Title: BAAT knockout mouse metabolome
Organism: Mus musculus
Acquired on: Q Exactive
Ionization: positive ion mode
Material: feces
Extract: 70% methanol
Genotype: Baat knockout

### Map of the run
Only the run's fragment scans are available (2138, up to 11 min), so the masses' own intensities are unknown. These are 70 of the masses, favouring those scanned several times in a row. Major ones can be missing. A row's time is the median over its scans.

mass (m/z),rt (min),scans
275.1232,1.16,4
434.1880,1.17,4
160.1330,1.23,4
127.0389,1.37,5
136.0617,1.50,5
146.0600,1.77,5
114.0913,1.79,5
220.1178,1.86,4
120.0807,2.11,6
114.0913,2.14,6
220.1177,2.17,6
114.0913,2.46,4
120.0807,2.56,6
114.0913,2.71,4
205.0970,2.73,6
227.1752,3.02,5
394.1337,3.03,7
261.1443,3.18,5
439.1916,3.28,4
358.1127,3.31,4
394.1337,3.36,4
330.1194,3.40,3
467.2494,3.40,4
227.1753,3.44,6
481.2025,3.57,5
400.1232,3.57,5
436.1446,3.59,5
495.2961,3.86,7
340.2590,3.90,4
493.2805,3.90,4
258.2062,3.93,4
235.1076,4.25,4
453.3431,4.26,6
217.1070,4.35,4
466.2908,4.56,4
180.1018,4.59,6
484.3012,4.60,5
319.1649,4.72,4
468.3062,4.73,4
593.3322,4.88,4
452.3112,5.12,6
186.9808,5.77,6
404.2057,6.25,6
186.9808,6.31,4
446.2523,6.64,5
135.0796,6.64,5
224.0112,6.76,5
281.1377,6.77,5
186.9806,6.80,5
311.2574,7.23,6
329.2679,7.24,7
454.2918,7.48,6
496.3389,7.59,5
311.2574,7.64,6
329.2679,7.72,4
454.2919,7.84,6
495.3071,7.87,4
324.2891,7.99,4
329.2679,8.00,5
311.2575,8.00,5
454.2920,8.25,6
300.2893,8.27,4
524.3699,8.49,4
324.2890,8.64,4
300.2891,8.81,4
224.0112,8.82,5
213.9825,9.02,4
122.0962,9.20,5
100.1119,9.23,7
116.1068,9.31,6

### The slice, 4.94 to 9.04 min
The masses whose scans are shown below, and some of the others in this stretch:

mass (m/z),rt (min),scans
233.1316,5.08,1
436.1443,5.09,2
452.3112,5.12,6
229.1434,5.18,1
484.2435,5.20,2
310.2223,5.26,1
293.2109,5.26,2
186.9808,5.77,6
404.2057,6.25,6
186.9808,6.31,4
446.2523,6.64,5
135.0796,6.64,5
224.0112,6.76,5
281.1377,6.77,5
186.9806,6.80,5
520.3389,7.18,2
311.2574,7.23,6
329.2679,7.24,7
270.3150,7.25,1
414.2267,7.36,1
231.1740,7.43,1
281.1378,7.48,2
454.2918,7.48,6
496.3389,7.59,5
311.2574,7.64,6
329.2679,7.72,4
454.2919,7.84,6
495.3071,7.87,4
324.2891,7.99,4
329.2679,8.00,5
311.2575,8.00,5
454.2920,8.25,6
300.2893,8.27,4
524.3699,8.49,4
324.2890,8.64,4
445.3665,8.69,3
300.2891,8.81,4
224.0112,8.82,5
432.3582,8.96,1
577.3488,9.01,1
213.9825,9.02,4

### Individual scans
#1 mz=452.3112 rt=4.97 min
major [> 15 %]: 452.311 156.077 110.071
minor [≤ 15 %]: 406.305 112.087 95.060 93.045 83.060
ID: Ion C24H42N3O5+, likely [M+H]+ of C24H41N3O5; structure open. Estimated probability 0.93. Class: Carboxylic acids and derivatives.
Possible structures for C24H41N3O5 [M+H]+ (probability): O=C(O)CCCCCCCCCCCCCCCCC(=O)NC(Cc1cnc[nH]1)C(=O)O (in silico): 0.09; O=C(CCCCCCCC1OC1CCCCCCCCO)NC(Cc1cnc[nH]1)C(=O)O (in silico): 0.05; not listed: 0.86
Assigned peaks: 452.311 C24H42N3O5+ precursor; 406.305 C23H40N3O3+ (CH2O2 lost); 156.077 C6H10N3O2+; 112.087 C5H10N3+; 110.071 C5H8N3+; 95.060 C5H7N2+; 93.045 C5H5N2+; 83.060 C4H7N2+

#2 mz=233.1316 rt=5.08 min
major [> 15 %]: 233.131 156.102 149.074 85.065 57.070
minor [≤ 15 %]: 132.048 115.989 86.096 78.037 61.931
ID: Ion C10H21N2O2S+, likely [M+H]+ of C10H20N2O2S; structure open. Estimated probability 0.98. Class: Carboxylic acids and derivatives.
Possible structures for C10H20N2O2S [M+H]+ (probability): CCC(C)C(=O)NCCC(=O)NCCS (in silico): 0.15; not listed: 0.85
Assigned peaks: 233.131 C10H21N2O2S+ precursor; 156.102 C8H14NO2+ (C2H7NS lost); 149.074 C5H13N2OS+ (C5H8O lost); 132.048 C5H10NOS+ (C5H11NO lost); 86.096 C5H12N+ (C5H9NO2S lost); 85.065 C5H9O+ (C5H12N2OS lost); 78.037 C2H8NS+ (C8H13NO2 lost); 57.070 C4H9+ (C6H12N2O2S lost)

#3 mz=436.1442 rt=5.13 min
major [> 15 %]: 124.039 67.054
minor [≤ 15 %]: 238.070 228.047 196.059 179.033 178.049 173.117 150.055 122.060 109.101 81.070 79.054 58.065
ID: Precursor ion composition C17H26NO12+; no structure assigned.
Assigned peaks: 238.070 C11H12NO5+ (C6H14O7 lost); 196.059 C9H10NO4+; 179.033 C9H7O4+; 178.049 C9H8NO3+; 173.117 C9H17O3+; 150.055 C8H8NO2+; 109.101 C8H13+; 81.070 C6H9+; 79.054 C6H7+; 67.054 C5H7+

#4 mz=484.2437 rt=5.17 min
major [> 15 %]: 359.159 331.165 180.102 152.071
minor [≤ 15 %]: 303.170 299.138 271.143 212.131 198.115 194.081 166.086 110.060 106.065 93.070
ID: Ion C26H34N3O6+, likely [M+H]+ of C26H33N3O6; structure open. Estimated probability 0.91. Class: Tetrapyrroles and derivatives.
Assigned peaks: 359.159 C19H23N2O5+ (C7H11NO lost); 331.165 C18H23N2O4+ (C8H11NO2 lost); 303.170 C17H23N2O3+ (C9H11NO3 lost); 299.138 C17H19N2O3+ (C9H15NO3 lost); 271.143 C16H19N2O2+; 194.081 C10H12NO3+; 180.102 C10H14NO2+; 166.086 C9H12NO2+; 152.071 C8H10NO2+; 110.060 C6H8NO+; 106.065 C7H8N+; 93.070 C7H9+

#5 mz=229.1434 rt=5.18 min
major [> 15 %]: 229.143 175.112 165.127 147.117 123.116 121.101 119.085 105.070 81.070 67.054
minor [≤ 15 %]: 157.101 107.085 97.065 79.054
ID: C12H20O4, seen as [M+H]+: FA 12:2;O2. Only the carbons, unsaturation and extra oxygens of the chain are known.
Assigned peaks: 229.143 C12H21O4+ precursor; 175.112 C12H15O+ (3 H2O lost); 165.127 C11H17O+ (CH2O2 + H2O lost); 157.101 C12H13+; 147.117 C11H15+; 123.116 C9H15+ (C3H6O4 lost); 121.101 C9H13+ (C3H8O4 lost); 119.085 C9H11+; 107.085 C8H11+ (C4H10O4 lost); 105.070 C8H9+; 97.065 C6H9O+ (C6H12O3 lost); 81.070 C6H9+ (C6H12O4 lost); 79.054 C6H7+ (C6H14O4 lost); 67.054 C5H7+ (C7H14O4 lost)

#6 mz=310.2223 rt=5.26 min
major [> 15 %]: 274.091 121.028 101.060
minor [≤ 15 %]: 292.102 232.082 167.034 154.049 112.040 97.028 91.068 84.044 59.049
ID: Ion C14H32NO6+, likely [M+NH4]+ of C14H28O6; structure open. Estimated probability 0.97.
Possible structures for C14H28O6 [M+NH4]+ (probability): CC(=O)OCC(C)OCC(C)OCC(C)OCC(C)O (in silico): 0.06; CC(=O)OC(C)COC(C)COC(C)COC(C)CO (in silico): 0.04; not listed: 0.90
Assigned peaks: 121.028 C7H5O2+; 101.060 C5H9O2+; 97.028 C5H5O2+; 59.049 C3H7O+

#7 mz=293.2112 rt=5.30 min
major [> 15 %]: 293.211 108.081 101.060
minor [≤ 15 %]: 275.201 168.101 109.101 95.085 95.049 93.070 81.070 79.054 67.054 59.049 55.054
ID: Composition C18H29O3+; not identified further. Estimated probability 1.00.
Assigned peaks: 293.211 C18H29O3+ precursor; 275.201 C18H27O2+ (H2O lost); 109.101 C8H13+ (C10H16O3 lost); 101.060 C5H9O2+ (C13H20O lost); 95.085 C7H11+ (C11H18O3 lost); 95.049 C6H7O+ (C12H22O2 lost); 93.070 C7H9+; 81.070 C6H9+; 79.054 C6H7+; 67.054 C5H7+; 59.049 C3H7O+; 55.054 C4H7+

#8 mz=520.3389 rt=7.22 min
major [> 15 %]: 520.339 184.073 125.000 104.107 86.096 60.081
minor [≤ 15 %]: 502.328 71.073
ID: lysophosphatidylcholine; LPC 18:2; C26H50NO7P; [M+H]+.
Assigned peaks: 520.339 C26H51NO7P+ precursor; 502.328 C26H49NO6P+ (H2O lost); 184.073 C5H15NO4P+; 125.000 C2H6O4P+; 104.107 C5H14NO+; 86.096 C5H12N+; 60.081 C3H10N+

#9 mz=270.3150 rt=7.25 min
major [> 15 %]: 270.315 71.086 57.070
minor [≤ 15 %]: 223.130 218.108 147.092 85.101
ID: Composition C18H40N+; not identified further. Estimated probability 1.00. Class: Organonitrogen compounds.
Assigned peaks: 270.315 C18H40N+ precursor; 85.101 C6H13+ (C12H27N lost); 71.086 C5H11+ (C13H29N lost); 57.070 C4H9+

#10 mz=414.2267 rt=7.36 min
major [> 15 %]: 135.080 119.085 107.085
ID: Composition C24H32NO5+; not identified further. Estimated probability 0.96.
Assigned peaks: 135.080 C9H11O+; 119.085 C9H11+; 107.085 C8H11+

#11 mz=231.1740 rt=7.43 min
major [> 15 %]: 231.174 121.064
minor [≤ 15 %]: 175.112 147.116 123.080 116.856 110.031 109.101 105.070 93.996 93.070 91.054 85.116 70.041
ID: Composition C16H23O+; not identified further. Estimated probability 0.99.
Assigned peaks: 231.174 C16H23O+ precursor; 175.112 C12H15O+ (C4H8 lost); 147.116 C11H15+ (C5H8O lost); 123.080 C8H11O+ (C8H12 lost); 121.064 C8H9O+ (C8H14 lost); 109.101 C8H13+ (C8H10O lost); 105.070 C8H9+ (C8H14O lost); 93.070 C7H9+ (C9H14O lost); 91.054 C7H7+ (C9H16O lost)

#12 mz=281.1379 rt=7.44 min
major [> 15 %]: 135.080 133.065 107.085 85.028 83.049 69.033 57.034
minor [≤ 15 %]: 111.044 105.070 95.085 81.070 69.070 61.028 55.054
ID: Composition C15H21O5+; not identified further. Estimated probability 1.00.
Possible structures for C15H22O6 [M+H-H2O]+ (probability): Cc1ccc(C2OC(CO)C(O)C(C(O)CO)O2)cc1C: 0.27; Cc1ccc(C2OCC(O)C(C(O)C(O)CO)O2)cc1C: 0.09; Cc1ccc(C2OCC(O)C(C(O)C(O)CO)O2)c(C)c1: 0.07; not listed: 0.57
Assigned peaks: 135.080 C9H11O+ (C6H10O4 lost); 133.065 C9H9O+ (C6H12O4 lost); 111.044 C6H7O2+ (C9H14O3 lost); 107.085 C8H11+ (C7H10O5 lost); 105.070 C8H9+ (C7H12O5 lost); 95.085 C7H11+ (C8H10O5 lost); 85.028 C4H5O2+ (C11H16O3 lost); 83.049 C5H7O+ (C10H14O4 lost); 81.070 C6H9+; 69.070 C5H9+; 69.033 C4H5O+; 61.028 C2H5O2+; 57.034 C3H5O+; 55.054 C4H7+

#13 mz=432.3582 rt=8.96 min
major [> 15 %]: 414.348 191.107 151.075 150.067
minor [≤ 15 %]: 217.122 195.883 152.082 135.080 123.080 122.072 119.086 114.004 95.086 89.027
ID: Ion C26H46N3O2+; neutral C26H45N3O2, RDBE 6; structure open.
Assigned peaks: 414.348 C26H44N3O+ (H2O lost); 217.122 C14H17O2+; 191.107 C12H15O2+; 152.082 C7H10N3O+; 151.075 C9H11O2+; 150.067 C9H10O2+•; 135.080 C9H11O+; 123.080 C8H11O+; 119.086 C9H11+; 95.086 C7H11+

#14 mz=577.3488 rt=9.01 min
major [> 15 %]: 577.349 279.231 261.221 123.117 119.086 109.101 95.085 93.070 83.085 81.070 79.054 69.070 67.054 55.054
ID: Composition C34H50NaO6+; not identified further. This ion alone may not settle the call. Estimated probability 0.91.
Assigned peaks: 577.349 C34H50NaO6+ precursor; 279.231 C18H31O2+; 261.221 C18H29O+; 123.117 C9H15+; 119.086 C9H11+; 109.101 C8H13+; 95.085 C7H11+; 93.070 C7H9+; 83.085 C6H11+; 81.070 C6H9+; 79.054 C6H7+; 69.070 C5H9+; 67.054 C5H7+; 55.054 C4H7+

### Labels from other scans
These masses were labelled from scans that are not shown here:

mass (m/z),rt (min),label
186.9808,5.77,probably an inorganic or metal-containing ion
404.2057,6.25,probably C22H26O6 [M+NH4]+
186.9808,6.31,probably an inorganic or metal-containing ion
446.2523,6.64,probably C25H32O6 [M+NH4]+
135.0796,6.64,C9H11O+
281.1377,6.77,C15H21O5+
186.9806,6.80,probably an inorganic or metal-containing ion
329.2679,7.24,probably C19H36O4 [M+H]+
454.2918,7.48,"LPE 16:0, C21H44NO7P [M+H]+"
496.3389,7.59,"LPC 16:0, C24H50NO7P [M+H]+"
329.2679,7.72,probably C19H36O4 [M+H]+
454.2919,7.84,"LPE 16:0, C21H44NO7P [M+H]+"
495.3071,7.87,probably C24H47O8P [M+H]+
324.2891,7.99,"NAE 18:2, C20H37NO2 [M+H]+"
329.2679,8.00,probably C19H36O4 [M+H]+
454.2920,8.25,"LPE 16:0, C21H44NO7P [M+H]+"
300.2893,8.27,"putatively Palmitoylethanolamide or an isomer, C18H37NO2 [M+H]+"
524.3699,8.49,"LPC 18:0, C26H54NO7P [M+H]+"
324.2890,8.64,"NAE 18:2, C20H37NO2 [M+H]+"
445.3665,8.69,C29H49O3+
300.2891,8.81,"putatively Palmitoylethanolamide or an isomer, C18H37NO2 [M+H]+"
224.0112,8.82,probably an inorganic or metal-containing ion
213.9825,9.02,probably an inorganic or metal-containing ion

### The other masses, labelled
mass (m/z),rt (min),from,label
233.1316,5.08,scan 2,probably C10H20N2O2S [M+H]+
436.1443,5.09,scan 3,C17H26NO12+
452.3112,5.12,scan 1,probably C24H41N3O5 [M+H]+
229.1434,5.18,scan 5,"putatively FA 12:2;O2, C12H20O4 [M+H]+"
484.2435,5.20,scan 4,probably C26H33N3O6 [M+H]+
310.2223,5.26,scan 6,probably C14H28O6 [M+NH4]+
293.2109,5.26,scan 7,C18H29O3+
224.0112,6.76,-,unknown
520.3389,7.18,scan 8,"LPC 18:2, C26H50NO7P [M+H]+"
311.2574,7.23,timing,probably [M+H-H2O]+ of the molecule that gives 329.2679 (C19H36O4)
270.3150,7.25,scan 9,C18H40N+
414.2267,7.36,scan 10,C24H32NO5+
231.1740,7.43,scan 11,C16H23O+
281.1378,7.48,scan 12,C15H21O5+
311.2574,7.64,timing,probably [M+H-H2O]+ of the molecule that gives 329.2679 (C19H36O4)
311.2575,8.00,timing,probably [M+H-H2O]+ of the molecule that gives 329.2679 (C19H36O4)
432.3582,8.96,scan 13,C26H46N3O2+
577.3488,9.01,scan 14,probably C34H50NaO6+

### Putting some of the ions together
- At 7.24 min, 2 masses probably come from one molecule, C19H36O4: 329.2679 [M+H]+ and 311.2574 [M+H-H2O]+.
- At 7.72 min, 2 masses probably come from one molecule, C19H36O4: 329.2679 [M+H]+ and 311.2574 [M+H-H2O]+.
- At 8.00 min, 2 masses probably come from one molecule, C19H36O4: 329.2679 [M+H]+ and 311.2575 [M+H-H2O]+.